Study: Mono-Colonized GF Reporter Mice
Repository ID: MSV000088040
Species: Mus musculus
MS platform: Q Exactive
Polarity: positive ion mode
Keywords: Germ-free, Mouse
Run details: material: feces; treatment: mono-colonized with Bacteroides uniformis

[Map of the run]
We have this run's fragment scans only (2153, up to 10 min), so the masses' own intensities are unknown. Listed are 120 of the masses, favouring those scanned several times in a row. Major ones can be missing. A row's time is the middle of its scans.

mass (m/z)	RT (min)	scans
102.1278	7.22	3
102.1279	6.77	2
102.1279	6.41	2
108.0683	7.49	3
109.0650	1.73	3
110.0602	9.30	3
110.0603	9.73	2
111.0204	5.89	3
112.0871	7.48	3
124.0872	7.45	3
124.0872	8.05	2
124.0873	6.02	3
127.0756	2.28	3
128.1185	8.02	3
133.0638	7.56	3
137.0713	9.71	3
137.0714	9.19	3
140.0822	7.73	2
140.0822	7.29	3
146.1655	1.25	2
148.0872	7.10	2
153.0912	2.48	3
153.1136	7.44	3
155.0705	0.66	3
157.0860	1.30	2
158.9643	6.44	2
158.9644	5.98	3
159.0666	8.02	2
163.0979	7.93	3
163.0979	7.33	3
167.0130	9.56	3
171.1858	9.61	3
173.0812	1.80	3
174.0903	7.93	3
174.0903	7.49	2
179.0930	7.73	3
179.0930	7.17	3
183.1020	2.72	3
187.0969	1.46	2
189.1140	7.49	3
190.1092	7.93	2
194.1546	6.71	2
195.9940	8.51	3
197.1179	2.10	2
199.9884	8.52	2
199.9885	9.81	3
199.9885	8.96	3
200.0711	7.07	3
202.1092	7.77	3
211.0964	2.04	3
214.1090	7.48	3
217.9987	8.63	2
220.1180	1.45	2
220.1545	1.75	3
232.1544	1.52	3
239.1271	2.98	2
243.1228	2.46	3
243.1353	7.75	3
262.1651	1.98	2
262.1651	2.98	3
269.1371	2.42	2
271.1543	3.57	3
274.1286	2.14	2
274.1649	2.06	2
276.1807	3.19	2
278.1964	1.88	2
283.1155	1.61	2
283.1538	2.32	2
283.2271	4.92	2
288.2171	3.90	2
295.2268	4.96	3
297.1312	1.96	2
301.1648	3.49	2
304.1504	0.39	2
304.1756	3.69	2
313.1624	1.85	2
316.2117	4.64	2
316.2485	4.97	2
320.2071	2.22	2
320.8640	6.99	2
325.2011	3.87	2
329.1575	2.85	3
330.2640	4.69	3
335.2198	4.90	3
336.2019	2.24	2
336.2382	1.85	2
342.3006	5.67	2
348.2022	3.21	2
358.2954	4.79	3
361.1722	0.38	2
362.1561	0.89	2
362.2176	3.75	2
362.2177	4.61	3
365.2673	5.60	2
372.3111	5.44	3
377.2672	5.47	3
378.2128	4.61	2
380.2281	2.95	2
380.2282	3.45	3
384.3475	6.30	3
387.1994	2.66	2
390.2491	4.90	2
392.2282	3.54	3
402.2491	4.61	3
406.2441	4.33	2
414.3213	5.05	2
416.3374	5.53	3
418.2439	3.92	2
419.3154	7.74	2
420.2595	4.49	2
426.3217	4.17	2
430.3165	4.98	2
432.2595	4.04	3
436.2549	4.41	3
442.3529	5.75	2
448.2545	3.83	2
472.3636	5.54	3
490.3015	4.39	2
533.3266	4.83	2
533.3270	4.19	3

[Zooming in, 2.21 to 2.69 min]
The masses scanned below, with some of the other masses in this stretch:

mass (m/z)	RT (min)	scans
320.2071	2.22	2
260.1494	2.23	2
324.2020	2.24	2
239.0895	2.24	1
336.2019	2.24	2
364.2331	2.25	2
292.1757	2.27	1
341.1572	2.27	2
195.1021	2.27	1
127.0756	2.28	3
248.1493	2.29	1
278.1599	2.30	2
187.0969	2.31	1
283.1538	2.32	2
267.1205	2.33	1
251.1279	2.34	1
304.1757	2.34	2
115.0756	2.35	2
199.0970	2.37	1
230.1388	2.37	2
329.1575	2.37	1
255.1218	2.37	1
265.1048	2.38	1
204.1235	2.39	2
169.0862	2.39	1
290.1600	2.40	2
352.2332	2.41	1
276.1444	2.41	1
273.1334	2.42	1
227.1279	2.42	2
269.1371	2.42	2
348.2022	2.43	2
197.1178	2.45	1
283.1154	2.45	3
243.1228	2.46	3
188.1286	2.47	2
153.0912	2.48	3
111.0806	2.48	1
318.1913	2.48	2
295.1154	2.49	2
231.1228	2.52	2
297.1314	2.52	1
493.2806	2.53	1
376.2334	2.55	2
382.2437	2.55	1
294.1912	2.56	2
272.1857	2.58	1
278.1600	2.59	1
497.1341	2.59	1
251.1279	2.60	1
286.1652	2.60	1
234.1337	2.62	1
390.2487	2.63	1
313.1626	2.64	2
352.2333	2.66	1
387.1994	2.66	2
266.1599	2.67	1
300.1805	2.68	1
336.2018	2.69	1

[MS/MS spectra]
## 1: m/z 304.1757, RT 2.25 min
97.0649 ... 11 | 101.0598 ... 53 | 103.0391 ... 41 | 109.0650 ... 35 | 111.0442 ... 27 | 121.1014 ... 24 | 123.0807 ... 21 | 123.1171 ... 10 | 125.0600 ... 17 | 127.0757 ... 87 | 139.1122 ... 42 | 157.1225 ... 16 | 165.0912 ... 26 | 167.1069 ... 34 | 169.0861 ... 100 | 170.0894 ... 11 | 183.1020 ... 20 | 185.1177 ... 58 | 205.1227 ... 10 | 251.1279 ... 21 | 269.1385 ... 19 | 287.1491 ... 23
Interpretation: C14H26NO6+; most likely C14H22O6 as [M+NH4]+. No structure assigned. (p = 0.98).
Assigned peaks: 97.0649: C6H9O+ | 101.0598: C5H9O2+ | 103.0391: C4H7O3+ | 109.0650: C7H9O+ | 111.0442: C6H7O2+ | 123.1171: C9H15+ | 125.0600: C7H9O2+ | 127.0757: C7H11O2+ | 139.1122: C9H15O+ | 157.1225: C9H17O2+ | 165.0912: C10H13O2+ | 167.1069: C10H15O2+ | 169.0861: C9H13O3+ | 183.1020: C10H15O3+ | 185.1177: C10H17O3+ | 205.1227: C13H17O2+ | 251.1279: C14H19O4+ (loss of 2 H2O + NH3) | 269.1385: C14H21O5+ (loss of H2O + NH3) | 287.1491: C14H23O6+ (loss of NH3)

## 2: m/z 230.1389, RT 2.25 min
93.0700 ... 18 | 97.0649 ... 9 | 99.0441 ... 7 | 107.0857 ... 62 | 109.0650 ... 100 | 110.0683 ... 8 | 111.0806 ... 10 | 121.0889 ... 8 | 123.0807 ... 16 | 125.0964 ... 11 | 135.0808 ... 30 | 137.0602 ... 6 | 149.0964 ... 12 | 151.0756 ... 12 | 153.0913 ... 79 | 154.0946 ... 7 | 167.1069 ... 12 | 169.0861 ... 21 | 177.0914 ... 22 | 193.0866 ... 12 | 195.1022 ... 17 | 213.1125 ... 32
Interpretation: The ion is C11H20NO4+. (p = 1.00).
Assigned peaks: 93.0700: C7H9+ | 97.0649: C6H9O+ | 99.0441: C5H7O2+ | 107.0857: C8H11+ | 109.0650: C7H9O+ | 111.0806: C7H11O+ | 125.0964: C8H13O+ | 135.0808: C9H11O+ | 137.0602: C8H9O2+ | 149.0964: C10H13O+ | 151.0756: C9H11O2+ | 153.0913: C9H13O2+ (loss of C2H7NO2) | 167.1069: C10H15O2+ (loss of CH5NO2) | 169.0861: C9H13O3+ (loss of C2H7NO) | 177.0914: C11H13O2+ (loss of 2 H2O + NH3) | 195.1022: C11H15O3+ (loss of H2O + NH3) | 213.1125: C11H17O4+ (loss of NH3)

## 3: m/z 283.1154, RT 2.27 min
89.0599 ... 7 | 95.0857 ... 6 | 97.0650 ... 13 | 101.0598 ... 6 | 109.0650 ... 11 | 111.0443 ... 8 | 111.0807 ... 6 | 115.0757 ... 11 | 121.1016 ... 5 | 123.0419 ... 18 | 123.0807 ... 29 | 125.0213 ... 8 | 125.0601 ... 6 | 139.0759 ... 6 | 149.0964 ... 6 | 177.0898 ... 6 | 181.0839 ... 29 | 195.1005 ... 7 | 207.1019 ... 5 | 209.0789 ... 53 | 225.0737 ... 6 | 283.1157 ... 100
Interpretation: C12H20NaO6+; most likely C12H20O6 as [M+Na]+. No structure assigned. (p = 0.91).
Assigned peaks: 89.0599: C4H9O2+ | 95.0857: C7H11+ | 97.0650: C6H9O+ | 101.0598: C5H9O2+ | 109.0650: C7H9O+ | 111.0443: C6H7O2+ | 111.0807: C7H11O+ | 115.0757: C6H11O2+ | 123.0419: C5H8NaO2+ | 125.0213: C4H6NaO3+ | 125.0601: C7H9O2+ | 139.0759: C8H11O2+ | 149.0964: C10H13O+ | 177.0898: C9H14NaO2+ | 181.0839: C8H14NaO3+ | 195.1005: C9H16NaO3+ (loss of C3H4O3) | 207.1019: C12H15O3+ | 209.0789: C9H14NaO4+ (loss of C3H6O2) | 225.0737: C9H14NaO5+ (loss of C3H6O) | 283.1157: C12H20NaO6+ (precursor)

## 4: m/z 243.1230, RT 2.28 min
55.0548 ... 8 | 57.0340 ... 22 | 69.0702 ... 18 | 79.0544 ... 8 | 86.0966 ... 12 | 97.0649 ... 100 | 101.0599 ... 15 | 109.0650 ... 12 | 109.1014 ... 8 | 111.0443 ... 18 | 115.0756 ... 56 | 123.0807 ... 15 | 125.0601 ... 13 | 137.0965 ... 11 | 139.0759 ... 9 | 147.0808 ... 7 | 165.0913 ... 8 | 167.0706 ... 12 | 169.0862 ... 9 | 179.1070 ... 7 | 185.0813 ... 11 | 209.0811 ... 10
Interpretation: Formula C12H18O5 ([M+H]+), rings plus double bonds: 4. No structure assigned.
Assigned peaks: 55.0548: C4H7+ | 57.0340: C3H5O+ | 69.0702: C5H9+ | 79.0544: C6H7+ | 97.0649: C6H9O+ | 101.0599: C5H9O2+ | 109.0650: C7H9O+ | 109.1014: C8H13+ | 111.0443: C6H7O2+ | 115.0756: C6H11O2+ | 125.0601: C7H9O2+ | 139.0759: C8H11O2+ | 147.0808: C10H11O+ | 165.0913: C10H13O2+ (loss of C2H6O3) | 167.0706: C9H11O3+ (loss of C3H8O2) | 169.0862: C9H13O3+ (loss of C3H6O2) | 179.1070: C11H15O2+ (loss of CH2O2 + H2O) | 185.0813: C9H13O4+ (loss of C3H6O) | 209.0811: C11H13O4+

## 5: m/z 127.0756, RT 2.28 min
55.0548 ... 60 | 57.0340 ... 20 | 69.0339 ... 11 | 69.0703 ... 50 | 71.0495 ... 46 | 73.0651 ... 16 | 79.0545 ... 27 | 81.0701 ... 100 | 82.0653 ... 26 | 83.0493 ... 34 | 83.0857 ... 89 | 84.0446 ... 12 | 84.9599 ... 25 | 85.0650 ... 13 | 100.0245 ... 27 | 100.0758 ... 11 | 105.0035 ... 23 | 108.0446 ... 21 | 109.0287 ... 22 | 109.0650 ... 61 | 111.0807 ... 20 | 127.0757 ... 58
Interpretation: The ion is C7H11O2+. (p = 1.00).
Assigned peaks: 55.0548: C4H7+ (loss of C3H4O2) | 57.0340: C3H5O+ (loss of C4H6O) | 69.0339: C4H5O+ (loss of C3H6O) | 69.0703: C5H9+ (loss of C2H2O2) | 71.0495: C4H7O+ (loss of C3H4O) | 73.0651: C4H9O+ (loss of C3H2O) | 79.0545: C6H7+ (loss of CH4O2) | 81.0701: C6H9+ (loss of CH2O2) | 83.0493: C5H7O+ (loss of C2H4O) | 83.0857: C6H11+ (loss of CO2) | 85.0650: C5H9O+ (loss of C2H2O) | 109.0650: C7H9O+ (loss of H2O) | 127.0757: C7H11O2+ (precursor)

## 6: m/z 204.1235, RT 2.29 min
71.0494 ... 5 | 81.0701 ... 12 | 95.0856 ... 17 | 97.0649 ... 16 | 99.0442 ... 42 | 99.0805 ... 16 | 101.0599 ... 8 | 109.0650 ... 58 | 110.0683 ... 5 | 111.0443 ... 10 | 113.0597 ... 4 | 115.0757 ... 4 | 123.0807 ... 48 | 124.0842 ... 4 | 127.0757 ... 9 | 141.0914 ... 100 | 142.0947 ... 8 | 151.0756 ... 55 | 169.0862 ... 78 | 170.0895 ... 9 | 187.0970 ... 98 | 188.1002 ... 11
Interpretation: C9H18NO4+; most likely C9H14O4 as [M+NH4]+. No structure assigned. (p = 0.91).
Assigned peaks: 71.0494: C4H7O+ | 81.0701: C6H9+ | 95.0856: C7H11+ | 97.0649: C6H9O+ | 99.0442: C5H7O2+ | 99.0805: C6H11O+ | 101.0599: C5H9O2+ | 109.0650: C7H9O+ | 111.0443: C6H7O2+ | 113.0597: C6H9O2+ (loss of C3H9NO2) | 115.0757: C6H11O2+ (loss of C3H7NO2) | 127.0757: C7H11O2+ (loss of C2H7NO2) | 141.0914: C8H13O2+ (loss of CH5NO2) | 151.0756: C9H11O2+ (loss of 2 H2O + NH3) | 169.0862: C9H13O3+ (loss of H2O + NH3) | 187.0970: C9H15O4+ (loss of NH3)

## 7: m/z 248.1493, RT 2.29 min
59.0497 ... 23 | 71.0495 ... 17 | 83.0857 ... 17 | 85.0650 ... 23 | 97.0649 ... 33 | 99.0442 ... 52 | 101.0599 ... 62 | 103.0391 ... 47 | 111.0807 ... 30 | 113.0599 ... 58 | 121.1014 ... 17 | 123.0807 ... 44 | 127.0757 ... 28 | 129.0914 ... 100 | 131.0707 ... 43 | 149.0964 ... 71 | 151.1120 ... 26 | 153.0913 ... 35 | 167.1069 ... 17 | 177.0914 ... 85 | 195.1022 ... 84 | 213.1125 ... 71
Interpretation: The ion is C11H22NO5+. (p = 1.00).
Assigned peaks: 59.0497: C3H7O+ | 71.0495: C4H7O+ | 83.0857: C6H11+ | 85.0650: C5H9O+ | 97.0649: C6H9O+ | 99.0442: C5H7O2+ | 101.0599: C5H9O2+ | 103.0391: C4H7O3+ | 111.0807: C7H11O+ | 113.0599: C6H9O2+ | 127.0757: C7H11O2+ | 129.0914: C7H13O2+ | 131.0707: C6H11O3+ | 149.0964: C10H13O+ | 151.1120: C10H15O+ | 153.0913: C9H13O2+ | 167.1069: C10H15O2+ | 177.0914: C11H13O2+ | 195.1022: C11H15O3+ (loss of 2 H2O + NH3) | 213.1125: C11H17O4+ (loss of H2O + NH3)

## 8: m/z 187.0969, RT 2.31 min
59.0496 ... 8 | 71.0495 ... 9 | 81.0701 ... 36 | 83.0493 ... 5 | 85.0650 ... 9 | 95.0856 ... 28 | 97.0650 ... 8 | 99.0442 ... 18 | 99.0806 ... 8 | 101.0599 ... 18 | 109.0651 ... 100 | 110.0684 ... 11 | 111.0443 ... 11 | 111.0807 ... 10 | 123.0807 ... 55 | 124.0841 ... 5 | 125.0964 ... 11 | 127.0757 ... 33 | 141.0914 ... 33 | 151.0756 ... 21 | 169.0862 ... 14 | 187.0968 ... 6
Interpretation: The ion is C9H15O4+. (p = 0.99).
Assigned peaks: 59.0496: C3H7O+ | 71.0495: C4H7O+ | 81.0701: C6H9+ | 83.0493: C5H7O+ | 85.0650: C5H9O+ | 95.0856: C7H11+ (loss of C2H4O4) | 97.0650: C6H9O+ (loss of C3H6O3) | 99.0442: C5H7O2+ (loss of C4H8O2) | 99.0806: C6H11O+ (loss of C3H4O3) | 101.0599: C5H9O2+ (loss of C4H6O2) | 109.0651: C7H9O+ (loss of C2H6O3) | 111.0443: C6H7O2+ (loss of C3H8O2) | 111.0807: C7H11O+ (loss of C2H4O3) | 125.0964: C8H13O+ (loss of CH2O3) | 127.0757: C7H11O2+ (loss of C2H4O2) | 141.0914: C8H13O2+ (loss of CH2O2) | 151.0756: C9H11O2+ (loss of 2 H2O) | 169.0862: C9H13O3+ (loss of H2O) | 187.0968: C9H15O4+ (precursor)

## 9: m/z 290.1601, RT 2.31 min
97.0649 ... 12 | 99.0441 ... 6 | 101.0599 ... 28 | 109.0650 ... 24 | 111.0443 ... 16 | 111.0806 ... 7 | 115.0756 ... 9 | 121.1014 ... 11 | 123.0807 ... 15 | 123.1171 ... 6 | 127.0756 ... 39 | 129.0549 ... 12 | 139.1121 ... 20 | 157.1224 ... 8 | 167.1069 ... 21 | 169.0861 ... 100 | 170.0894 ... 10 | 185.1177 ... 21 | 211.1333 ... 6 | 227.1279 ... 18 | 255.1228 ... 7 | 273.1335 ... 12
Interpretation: The ion is C13H24NO6+. (p = 0.99).
Assigned peaks: 97.0649: C6H9O+ | 99.0441: C5H7O2+ | 101.0599: C5H9O2+ | 109.0650: C7H9O+ | 111.0443: C6H7O2+ | 111.0806: C7H11O+ | 115.0756: C6H11O2+ | 123.1171: C9H15+ | 127.0756: C7H11O2+ | 129.0549: C6H9O3+ | 139.1121: C9H15O+ | 157.1224: C9H17O2+ | 167.1069: C10H15O2+ | 169.0861: C9H13O3+ | 185.1177: C10H17O3+ | 211.1333: C12H19O3+ (loss of CH5NO3) | 227.1279: C12H19O4+ (loss of CH5NO2) | 255.1228: C13H19O5+ (loss of H2O + NH3) | 273.1335: C13H21O6+ (loss of NH3)

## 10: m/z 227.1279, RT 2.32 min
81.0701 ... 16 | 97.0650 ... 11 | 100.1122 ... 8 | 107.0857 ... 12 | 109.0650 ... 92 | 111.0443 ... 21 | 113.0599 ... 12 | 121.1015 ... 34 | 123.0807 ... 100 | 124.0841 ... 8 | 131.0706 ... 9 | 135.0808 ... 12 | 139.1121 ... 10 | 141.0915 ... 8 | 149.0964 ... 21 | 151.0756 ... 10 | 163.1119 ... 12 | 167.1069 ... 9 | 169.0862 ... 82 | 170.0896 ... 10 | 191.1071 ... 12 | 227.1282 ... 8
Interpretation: The ion is C12H19O4+. (p = 1.00).
Assigned peaks: 81.0701: C6H9+ | 97.0650: C6H9O+ | 107.0857: C8H11+ | 109.0650: C7H9O+ | 111.0443: C6H7O2+ | 113.0599: C6H9O2+ | 131.0706: C6H11O3+ (loss of C6H8O) | 135.0808: C9H11O+ (loss of C3H8O3) | 139.1121: C9H15O+ (loss of C3H4O3) | 141.0915: C8H13O2+ (loss of C4H6O2) | 149.0964: C10H13O+ (loss of C2H6O3) | 151.0756: C9H11O2+ (loss of C3H8O2) | 163.1119: C11H15O+ (loss of CH2O2 + H2O) | 167.1069: C10H15O2+ (loss of C2H4O2) | 169.0862: C9H13O3+ (loss of C3H6O) | 191.1071: C12H15O2+ (loss of 2 H2O) | 227.1282: C12H19O4+ (precursor)

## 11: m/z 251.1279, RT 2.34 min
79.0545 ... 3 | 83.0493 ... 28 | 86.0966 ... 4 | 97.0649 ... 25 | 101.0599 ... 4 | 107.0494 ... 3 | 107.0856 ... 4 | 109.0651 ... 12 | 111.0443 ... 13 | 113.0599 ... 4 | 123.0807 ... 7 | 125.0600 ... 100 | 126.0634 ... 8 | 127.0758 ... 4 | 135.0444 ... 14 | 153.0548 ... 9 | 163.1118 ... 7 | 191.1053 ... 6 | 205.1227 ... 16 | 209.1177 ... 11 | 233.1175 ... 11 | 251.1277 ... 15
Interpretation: Elutes with scan 1, and the two masses fit one molecule, C14H22O6, as [M+NH4]+ there and [M+H-2H2O]+ here. The ion is then C14H19O4+.
Assigned peaks: 83.0493: C5H7O+ | 97.0649: C6H9O+ | 107.0856: C8H11+ | 109.0651: C7H9O+ | 111.0443: C6H7O2+ | 125.0600: C7H9O2+ | 135.0444: C8H7O2+ | 153.0548: C8H9O3+ (loss of C6H10O) | 163.1118: C11H15O+ (loss of C3H4O3) | 205.1227: C13H17O2+ (loss of CH2O2) | 209.1177: C12H17O3+ (loss of C2H2O) | 233.1175: C14H17O3+ (loss of H2O) | 251.1277: C14H19O4+ (precursor)

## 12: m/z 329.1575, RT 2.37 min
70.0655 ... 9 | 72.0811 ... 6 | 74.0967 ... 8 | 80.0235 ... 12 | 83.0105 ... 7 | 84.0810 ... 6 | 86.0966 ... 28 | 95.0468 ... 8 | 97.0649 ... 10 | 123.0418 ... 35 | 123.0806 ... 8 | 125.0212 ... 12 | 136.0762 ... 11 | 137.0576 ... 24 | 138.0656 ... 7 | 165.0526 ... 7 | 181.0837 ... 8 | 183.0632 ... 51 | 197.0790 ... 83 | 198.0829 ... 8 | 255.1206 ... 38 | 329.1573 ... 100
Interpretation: Tentatively Feruloyl agmatine, COc1cc(C=CC(=O)NCCCCNC(=N)N)ccc1O or a related isomer (C15H22N4O3, [M+Na]+). This ion alone may not settle the call. (p = 0.69).
Assigned peaks: 70.0655: C4H8N+ | 72.0811: C4H10N+ | 74.0967: C4H12N+ | 83.0105: C2H4NaO2+ | 84.0810: C5H10N+ | 86.0966: C5H12N+ | 95.0468: C4H8NaO+ | 97.0649: C6H9O+ | 123.0418: C5H8NaO2+ | 125.0212: C4H6NaO3+ | 136.0762: C8H10NO+ | 137.0576: C6H10NaO2+ | 165.0526: C7H10NaO3+ | 181.0837: C8H14NaO3+ | 183.0632: C7H9N3O3+• | 197.0790: C8H11N3O3+• | 329.1573: C15H22N4NaO3+ (precursor)

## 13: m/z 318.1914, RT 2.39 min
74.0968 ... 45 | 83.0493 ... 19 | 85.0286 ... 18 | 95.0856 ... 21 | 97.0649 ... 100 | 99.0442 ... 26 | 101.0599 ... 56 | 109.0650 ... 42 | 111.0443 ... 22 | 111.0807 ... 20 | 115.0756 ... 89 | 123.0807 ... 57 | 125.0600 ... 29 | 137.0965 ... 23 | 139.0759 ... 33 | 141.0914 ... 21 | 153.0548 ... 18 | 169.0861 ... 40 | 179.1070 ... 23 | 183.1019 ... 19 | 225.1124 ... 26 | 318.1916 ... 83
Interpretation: Best ion formula, uncertain: C15H28NO6+. (p = 0.89).
Assigned peaks: 83.0493: C5H7O+ | 85.0286: C4H5O2+ | 95.0856: C7H11+ | 97.0649: C6H9O+ | 99.0442: C5H7O2+ | 101.0599: C5H9O2+ | 109.0650: C7H9O+ | 111.0443: C6H7O2+ | 111.0807: C7H11O+ | 115.0756: C6H11O2+ | 125.0600: C7H9O2+ | 139.0759: C8H11O2+ | 141.0914: C8H13O2+ | 153.0548: C8H9O3+ | 169.0861: C9H13O3+ | 183.1019: C10H15O3+ | 225.1124: C12H17O4+ | 318.1916: C15H28NO6+ (precursor)

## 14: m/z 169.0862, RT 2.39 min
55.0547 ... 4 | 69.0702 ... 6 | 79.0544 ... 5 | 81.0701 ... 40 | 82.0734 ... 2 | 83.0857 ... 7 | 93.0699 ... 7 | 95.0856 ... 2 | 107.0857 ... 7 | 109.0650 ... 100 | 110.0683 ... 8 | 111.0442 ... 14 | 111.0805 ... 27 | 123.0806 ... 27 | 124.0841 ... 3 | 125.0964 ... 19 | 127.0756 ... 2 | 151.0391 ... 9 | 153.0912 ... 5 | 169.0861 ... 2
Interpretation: Level 3: related to the [M+H]+ ion of 4-hydroxy-3-methylbenzoic acid, Cc1cc(C(=O)O)ccc1O, with +CH4 (+16.0313 Da). That gives C9H12O3 ([M+H]+). The formula is firmer than the structure.
Assigned peaks: 69.0702: C5H9+ | 79.0544: C6H7+ (loss of C3H6O3) | 81.0701: C6H9+ (loss of C3H4O3) | 93.0699: C7H9+ (loss of C2H4O3) | 95.0856: C7H11+ (loss of C2H2O3) | 107.0857: C8H11+ (loss of CH2O3) | 109.0650: C7H9O+ (loss of C2H4O2) | 111.0442: C6H7O2+ (loss of C3H6O) | 111.0805: C7H11O+ (loss of C2H2O2) | 125.0964: C8H13O+ (loss of CO2) | 127.0756: C7H11O2+ (loss of C2H2O) | 169.0861: C9H13O3+ (precursor)

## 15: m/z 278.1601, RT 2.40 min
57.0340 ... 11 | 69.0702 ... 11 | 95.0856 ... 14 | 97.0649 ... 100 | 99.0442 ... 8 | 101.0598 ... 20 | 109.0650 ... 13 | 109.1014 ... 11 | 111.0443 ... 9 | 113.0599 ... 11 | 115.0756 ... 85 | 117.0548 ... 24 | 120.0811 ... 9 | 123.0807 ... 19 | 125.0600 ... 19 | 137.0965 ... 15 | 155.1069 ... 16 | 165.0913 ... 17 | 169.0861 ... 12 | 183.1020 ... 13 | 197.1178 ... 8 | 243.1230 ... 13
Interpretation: The ion is C12H24NO6+. (p = 1.00).
Assigned peaks: 57.0340: C3H5O+ | 69.0702: C5H9+ | 95.0856: C7H11+ | 97.0649: C6H9O+ | 99.0442: C5H7O2+ | 101.0598: C5H9O2+ | 109.0650: C7H9O+ | 109.1014: C8H13+ | 111.0443: C6H7O2+ | 113.0599: C6H9O2+ | 115.0756: C6H11O2+ | 117.0548: C5H9O3+ | 125.0600: C7H9O2+ | 155.1069: C9H15O2+ | 165.0913: C10H13O2+ | 169.0861: C9H13O3+ | 183.1020: C10H15O3+ | 197.1178: C11H17O3+ | 243.1230: C12H19O5+ (loss of H2O + NH3)

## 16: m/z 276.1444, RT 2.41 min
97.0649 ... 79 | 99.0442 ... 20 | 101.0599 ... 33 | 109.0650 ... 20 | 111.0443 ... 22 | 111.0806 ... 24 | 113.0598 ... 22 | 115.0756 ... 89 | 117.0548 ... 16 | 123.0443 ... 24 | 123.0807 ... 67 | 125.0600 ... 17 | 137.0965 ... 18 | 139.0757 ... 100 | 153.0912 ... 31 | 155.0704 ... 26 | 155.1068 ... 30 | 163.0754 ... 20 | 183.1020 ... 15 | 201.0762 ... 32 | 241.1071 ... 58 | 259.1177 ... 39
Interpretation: The ion is C12H22NO6+. (p = 0.99).
Assigned peaks: 97.0649: C6H9O+ | 99.0442: C5H7O2+ | 101.0599: C5H9O2+ | 109.0650: C7H9O+ | 111.0443: C6H7O2+ | 111.0806: C7H11O+ | 113.0598: C6H9O2+ | 115.0756: C6H11O2+ | 117.0548: C5H9O3+ | 123.0443: C7H7O2+ | 125.0600: C7H9O2+ | 139.0757: C8H11O2+ | 153.0912: C9H13O2+ | 155.0704: C8H11O3+ | 155.1068: C9H15O2+ | 163.0754: C10H11O2+ | 183.1020: C10H15O3+ (loss of C2H7NO3) | 201.0762: C9H13O5+ (loss of C3H9NO) | 241.1071: C12H17O5+ (loss of H2O + NH3) | 259.1177: C12H19O6+ (loss of NH3)

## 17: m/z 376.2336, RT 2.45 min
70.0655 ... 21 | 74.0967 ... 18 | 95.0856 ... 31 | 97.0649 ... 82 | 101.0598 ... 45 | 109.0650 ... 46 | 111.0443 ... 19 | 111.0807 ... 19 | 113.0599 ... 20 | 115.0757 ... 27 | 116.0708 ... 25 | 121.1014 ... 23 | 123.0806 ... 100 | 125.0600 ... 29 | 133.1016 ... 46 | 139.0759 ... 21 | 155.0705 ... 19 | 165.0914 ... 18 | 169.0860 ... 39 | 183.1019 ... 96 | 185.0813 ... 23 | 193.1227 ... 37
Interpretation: Best ion formula, uncertain: C18H34NO7+. (p = 0.61).
Assigned peaks: 70.0655: C4H8N+ | 74.0967: C4H12N+ | 95.0856: C7H11+ | 97.0649: C6H9O+ | 101.0598: C5H9O2+ | 109.0650: C7H9O+ | 111.0443: C6H7O2+ | 111.0807: C7H11O+ | 113.0599: C6H9O2+ | 115.0757: C6H11O2+ | 116.0708: C5H10NO2+ | 125.0600: C7H9O2+ | 133.1016: C10H13+ | 139.0759: C8H11O2+ | 155.0705: C8H11O3+ | 165.0914: C10H13O2+ | 169.0860: C9H13O3+ | 183.1019: C10H15O3+ | 185.0813: C9H13O4+ | 193.1227: C12H17O2+

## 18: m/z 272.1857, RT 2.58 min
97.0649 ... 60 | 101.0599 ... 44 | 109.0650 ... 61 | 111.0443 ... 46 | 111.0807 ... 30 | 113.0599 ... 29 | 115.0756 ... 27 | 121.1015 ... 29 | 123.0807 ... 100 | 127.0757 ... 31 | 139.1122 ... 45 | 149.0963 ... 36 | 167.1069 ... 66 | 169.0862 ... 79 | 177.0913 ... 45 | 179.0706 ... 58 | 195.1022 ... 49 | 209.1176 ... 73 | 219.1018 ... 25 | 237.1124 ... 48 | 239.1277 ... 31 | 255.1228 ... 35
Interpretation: C14H26NO4+; most likely C14H22O4 as [M+NH4]+. No structure assigned. A better scan would help confirm this. (p = 0.79).
Assigned peaks: 97.0649: C6H9O+ | 101.0599: C5H9O2+ | 109.0650: C7H9O+ | 111.0443: C6H7O2+ | 111.0807: C7H11O+ | 113.0599: C6H9O2+ | 115.0756: C6H11O2+ | 127.0757: C7H11O2+ | 139.1122: C9H15O+ | 149.0963: C10H13O+ | 167.1069: C10H15O2+ | 169.0862: C9H13O3+ | 177.0913: C11H13O2+ | 195.1022: C11H15O3+ | 209.1176: C12H17O3+

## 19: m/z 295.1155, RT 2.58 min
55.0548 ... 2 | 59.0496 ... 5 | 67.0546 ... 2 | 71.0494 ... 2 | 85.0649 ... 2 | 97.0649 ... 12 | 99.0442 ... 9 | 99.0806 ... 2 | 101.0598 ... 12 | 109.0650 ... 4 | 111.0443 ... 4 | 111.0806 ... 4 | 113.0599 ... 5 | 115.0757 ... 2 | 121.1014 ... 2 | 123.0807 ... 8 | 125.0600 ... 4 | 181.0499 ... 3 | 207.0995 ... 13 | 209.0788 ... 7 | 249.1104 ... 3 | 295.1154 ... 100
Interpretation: Best ion formula, uncertain: C13H20NaO6+. (p = 0.59).
Assigned peaks: 55.0548: C4H7+ | 59.0496: C3H7O+ | 67.0546: C5H7+ | 71.0494: C4H7O+ | 85.0649: C5H9O+ | 97.0649: C6H9O+ | 99.0442: C5H7O2+ | 99.0806: C6H11O+ | 101.0598: C5H9O2+ | 109.0650: C7H9O+ | 111.0443: C6H7O2+ | 111.0806: C7H11O+ | 113.0599: C6H9O2+ | 115.0757: C6H11O2+ | 125.0600: C7H9O2+ | 181.0499: C9H9O4+ | 207.0995: C10H16NaO3+ (loss of C3H4O3) | 209.0788: C9H14NaO4+ (loss of C4H6O2) | 249.1104: C12H18NaO4+ (loss of CH2O2) | 295.1154: C13H20NaO6+ (precursor)

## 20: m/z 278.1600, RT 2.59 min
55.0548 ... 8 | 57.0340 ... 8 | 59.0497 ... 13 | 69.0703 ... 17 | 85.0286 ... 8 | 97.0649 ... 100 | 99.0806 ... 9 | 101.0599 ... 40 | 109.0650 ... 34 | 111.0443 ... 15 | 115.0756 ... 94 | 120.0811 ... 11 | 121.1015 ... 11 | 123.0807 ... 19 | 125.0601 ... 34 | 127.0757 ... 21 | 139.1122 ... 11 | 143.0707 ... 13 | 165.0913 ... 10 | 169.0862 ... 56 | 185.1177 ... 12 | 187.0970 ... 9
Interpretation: The ion is C12H24NO6+. (p = 0.99).
Assigned peaks: 55.0548: C4H7+ | 57.0340: C3H5O+ | 59.0497: C3H7O+ | 69.0703: C5H9+ | 85.0286: C4H5O2+ | 97.0649: C6H9O+ | 99.0806: C6H11O+ | 101.0599: C5H9O2+ | 109.0650: C7H9O+ | 111.0443: C6H7O2+ | 115.0756: C6H11O2+ | 125.0601: C7H9O2+ | 127.0757: C7H11O2+ | 139.1122: C9H15O+ | 143.0707: C7H11O3+ | 165.0913: C10H13O2+ | 169.0862: C9H13O3+ | 185.1177: C10H17O3+ (loss of C2H7NO3) | 187.0970: C9H15O4+ (loss of C3H9NO2)

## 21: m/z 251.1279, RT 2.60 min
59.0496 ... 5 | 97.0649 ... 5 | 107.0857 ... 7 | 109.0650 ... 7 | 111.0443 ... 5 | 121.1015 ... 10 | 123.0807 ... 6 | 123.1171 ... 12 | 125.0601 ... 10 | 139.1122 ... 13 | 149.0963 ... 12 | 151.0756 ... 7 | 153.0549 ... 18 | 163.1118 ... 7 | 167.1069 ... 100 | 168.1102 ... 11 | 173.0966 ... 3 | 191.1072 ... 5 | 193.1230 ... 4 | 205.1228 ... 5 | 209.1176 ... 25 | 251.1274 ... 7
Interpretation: The ion is C14H19O4+. (p = 1.00).
Assigned peaks: 59.0496: C3H7O+ | 97.0649: C6H9O+ | 107.0857: C8H11+ | 109.0650: C7H9O+ | 111.0443: C6H7O2+ | 123.1171: C9H15+ | 125.0601: C7H9O2+ | 139.1122: C9H15O+ | 149.0963: C10H13O+ | 151.0756: C9H11O2+ | 153.0549: C8H9O3+ (loss of C6H10O) | 163.1118: C11H15O+ (loss of C3H4O3) | 167.1069: C10H15O2+ (loss of C4H4O2) | 191.1072: C12H15O2+ (loss of C2H4O2) | 205.1228: C13H17O2+ (loss of CH2O2) | 209.1176: C12H17O3+ (loss of C2H2O) | 251.1274: C14H19O4+ (precursor)

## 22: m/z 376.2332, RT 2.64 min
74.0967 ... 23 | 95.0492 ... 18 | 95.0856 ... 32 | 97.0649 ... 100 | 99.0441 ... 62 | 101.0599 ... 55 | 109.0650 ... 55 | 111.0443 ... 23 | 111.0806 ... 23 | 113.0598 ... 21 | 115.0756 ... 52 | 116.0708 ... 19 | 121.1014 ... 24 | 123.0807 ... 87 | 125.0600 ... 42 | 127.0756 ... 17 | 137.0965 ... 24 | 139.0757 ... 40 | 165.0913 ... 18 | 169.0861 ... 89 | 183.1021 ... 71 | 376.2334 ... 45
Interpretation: Best ion formula, uncertain: C18H34NO7+. (p = 0.61).
Assigned peaks: 74.0967: C4H12N+ | 95.0492: C6H7O+ | 95.0856: C7H11+ | 97.0649: C6H9O+ | 99.0441: C5H7O2+ | 101.0599: C5H9O2+ | 109.0650: C7H9O+ | 111.0443: C6H7O2+ | 111.0806: C7H11O+ | 113.0598: C6H9O2+ | 115.0756: C6H11O2+ | 116.0708: C5H10NO2+ | 125.0600: C7H9O2+ | 127.0756: C7H11O2+ | 139.0757: C8H11O2+ | 165.0913: C10H13O2+ | 169.0861: C9H13O3+ | 183.1021: C10H15O3+ | 376.2334: C18H34NO7+ (precursor)

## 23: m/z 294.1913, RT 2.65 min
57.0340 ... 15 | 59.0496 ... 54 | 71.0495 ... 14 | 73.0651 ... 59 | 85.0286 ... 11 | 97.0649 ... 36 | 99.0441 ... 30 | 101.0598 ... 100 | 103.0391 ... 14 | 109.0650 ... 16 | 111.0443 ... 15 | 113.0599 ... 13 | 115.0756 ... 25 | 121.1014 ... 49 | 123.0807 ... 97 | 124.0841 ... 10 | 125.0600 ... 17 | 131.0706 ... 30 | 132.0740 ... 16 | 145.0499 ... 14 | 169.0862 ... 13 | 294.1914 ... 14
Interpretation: C13H28NO6+; most likely C13H24O6 as [M+NH4]+. No structure assigned. (p = 0.77).
Assigned peaks: 57.0340: C3H5O+ | 59.0496: C3H7O+ | 71.0495: C4H7O+ | 73.0651: C4H9O+ | 85.0286: C4H5O2+ | 97.0649: C6H9O+ | 99.0441: C5H7O2+ | 101.0598: C5H9O2+ | 103.0391: C4H7O3+ | 109.0650: C7H9O+ | 111.0443: C6H7O2+ | 113.0599: C6H9O2+ | 115.0756: C6H11O2+ | 125.0600: C7H9O2+ | 131.0706: C6H11O3+ | 145.0499: C6H9O4+ | 294.1914: C13H28NO6+ (precursor)

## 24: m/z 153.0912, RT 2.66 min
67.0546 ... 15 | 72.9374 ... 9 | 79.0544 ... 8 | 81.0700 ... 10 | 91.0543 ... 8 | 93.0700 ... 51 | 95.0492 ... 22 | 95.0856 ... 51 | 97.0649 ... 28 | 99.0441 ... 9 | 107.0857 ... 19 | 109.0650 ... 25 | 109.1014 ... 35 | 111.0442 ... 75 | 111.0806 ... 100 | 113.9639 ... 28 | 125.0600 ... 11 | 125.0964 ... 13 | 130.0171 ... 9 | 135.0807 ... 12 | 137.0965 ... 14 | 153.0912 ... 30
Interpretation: The ion is C9H13O2+. (p = 0.99).
Assigned peaks: 67.0546: C5H7+ (loss of C4H6O2) | 79.0544: C6H7+ (loss of C3H6O2) | 81.0700: C6H9+ (loss of C3H4O2) | 91.0543: C7H7+ (loss of C2H6O2) | 93.0700: C7H9+ (loss of C2H4O2) | 95.0492: C6H7O+ (loss of C3H6O) | 95.0856: C7H11+ (loss of C2H2O2) | 97.0649: C6H9O+ (loss of C3H4O) | 99.0441: C5H7O2+ (loss of C4H6) | 107.0857: C8H11+ (loss of CH2O2) | 109.0650: C7H9O+ (loss of C2H4O) | 109.1014: C8H13+ (loss of CO2) | 111.0442: C6H7O2+ (loss of C3H6) | 111.0806: C7H11O+ (loss of C2H2O) | 125.0600: C7H9O2+ (loss of C2H4) | 125.0964: C8H13O+ (loss of CO) | 135.0807: C9H11O+ (loss of H2O) | 153.0912: C9H13O2+ (precursor)

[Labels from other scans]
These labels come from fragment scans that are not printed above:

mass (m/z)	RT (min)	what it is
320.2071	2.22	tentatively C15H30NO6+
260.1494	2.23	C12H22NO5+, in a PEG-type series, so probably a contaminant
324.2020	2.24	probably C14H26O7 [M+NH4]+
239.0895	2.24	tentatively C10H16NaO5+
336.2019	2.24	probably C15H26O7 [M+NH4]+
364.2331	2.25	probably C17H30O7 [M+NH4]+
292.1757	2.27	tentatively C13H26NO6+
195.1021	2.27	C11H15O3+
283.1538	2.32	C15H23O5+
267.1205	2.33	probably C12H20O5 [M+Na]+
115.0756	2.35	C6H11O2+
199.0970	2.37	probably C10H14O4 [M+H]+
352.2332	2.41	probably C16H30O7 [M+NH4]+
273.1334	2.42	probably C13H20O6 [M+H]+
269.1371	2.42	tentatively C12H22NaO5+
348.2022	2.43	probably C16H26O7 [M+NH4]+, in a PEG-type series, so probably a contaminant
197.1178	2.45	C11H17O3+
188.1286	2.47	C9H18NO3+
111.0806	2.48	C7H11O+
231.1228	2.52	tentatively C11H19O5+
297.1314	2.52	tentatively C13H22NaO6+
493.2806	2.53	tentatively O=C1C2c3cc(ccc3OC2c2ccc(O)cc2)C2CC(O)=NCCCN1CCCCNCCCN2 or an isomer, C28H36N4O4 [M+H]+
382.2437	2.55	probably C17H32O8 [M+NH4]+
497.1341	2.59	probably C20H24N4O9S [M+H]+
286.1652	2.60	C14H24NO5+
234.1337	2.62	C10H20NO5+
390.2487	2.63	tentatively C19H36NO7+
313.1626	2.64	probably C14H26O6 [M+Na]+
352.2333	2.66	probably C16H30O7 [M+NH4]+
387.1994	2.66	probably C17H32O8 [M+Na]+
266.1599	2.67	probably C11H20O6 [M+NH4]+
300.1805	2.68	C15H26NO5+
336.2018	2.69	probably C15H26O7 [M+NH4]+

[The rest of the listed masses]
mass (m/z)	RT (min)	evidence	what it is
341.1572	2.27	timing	probably [M+Na]+ of the molecule that gives 336.2019 (C15H26O7)
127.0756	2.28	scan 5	C7H11O2+
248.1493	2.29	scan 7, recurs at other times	C11H22NO5+ (perhaps background, or a peak's tail)
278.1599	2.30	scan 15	C12H24NO6+
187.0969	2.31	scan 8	C9H15O4+
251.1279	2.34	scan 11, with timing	probably [M+H-2H2O]+ of the molecule that gives 304.1757 (C14H22O6), in a PEG-type series, so probably a contaminant
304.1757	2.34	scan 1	probably C14H22O6 [M+NH4]+, in a PEG-type series, so probably a contaminant
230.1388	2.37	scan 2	C11H20NO4+
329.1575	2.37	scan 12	tentatively Feruloyl agmatine or an isomer, C15H22N4O3 [M+Na]+
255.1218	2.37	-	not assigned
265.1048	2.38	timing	probably [M+Na]+ of the molecule that gives 243.1228 (C12H18O5)
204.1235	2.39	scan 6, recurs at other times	probably C9H14O4 [M+NH4]+ (perhaps background, or a peak's tail)
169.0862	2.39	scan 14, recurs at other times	probably C9H12O3 [M+H]+ (perhaps background, or a peak's tail)
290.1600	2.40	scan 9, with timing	probably [M+NH4]+ of the molecule that gives 273.1334 (C13H20O6)
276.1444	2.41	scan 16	C12H22NO6+
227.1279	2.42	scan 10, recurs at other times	C12H19O4+ (perhaps background, or a peak's tail)
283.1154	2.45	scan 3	probably C12H20O6 [M+Na]+
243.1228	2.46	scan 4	probably C12H18O5 [M+H]+
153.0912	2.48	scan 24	C9H13O2+
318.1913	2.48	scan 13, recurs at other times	tentatively C15H28NO6+ (perhaps background, or a peak's tail)
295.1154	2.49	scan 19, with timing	probably [M+Na]+ of the molecule that gives 273.1334 (C13H20O6)
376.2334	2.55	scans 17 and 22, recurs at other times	tentatively C18H34NO7+ (perhaps background, or a peak's tail)
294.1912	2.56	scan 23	probably C13H24O6 [M+NH4]+
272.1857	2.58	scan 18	probably C14H22O4 [M+NH4]+
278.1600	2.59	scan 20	C12H24NO6+
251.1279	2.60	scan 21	C14H19O4+

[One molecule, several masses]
- At 2.24 min, 2 masses probably come from one molecule, C15H26O7: 336.2019 [M+NH4]+ and 341.1572 [M+Na]+.
- At 2.34 min, 2 masses probably come from one molecule, C14H22O6, in a PEG-type series, so probably a contaminant: 304.1757 [M+NH4]+ and 251.1279 [M+H-2H2O]+.
- At 2.42 min, 3 masses probably come from one molecule, C13H20O6: 273.1334 [M+H]+, 295.1154 [M+Na]+ and 290.1600 [M+NH4]+.
- At 2.46 min, 2 masses probably come from one molecule, C12H18O5: 243.1228 [M+H]+ and 265.1048 [M+Na]+.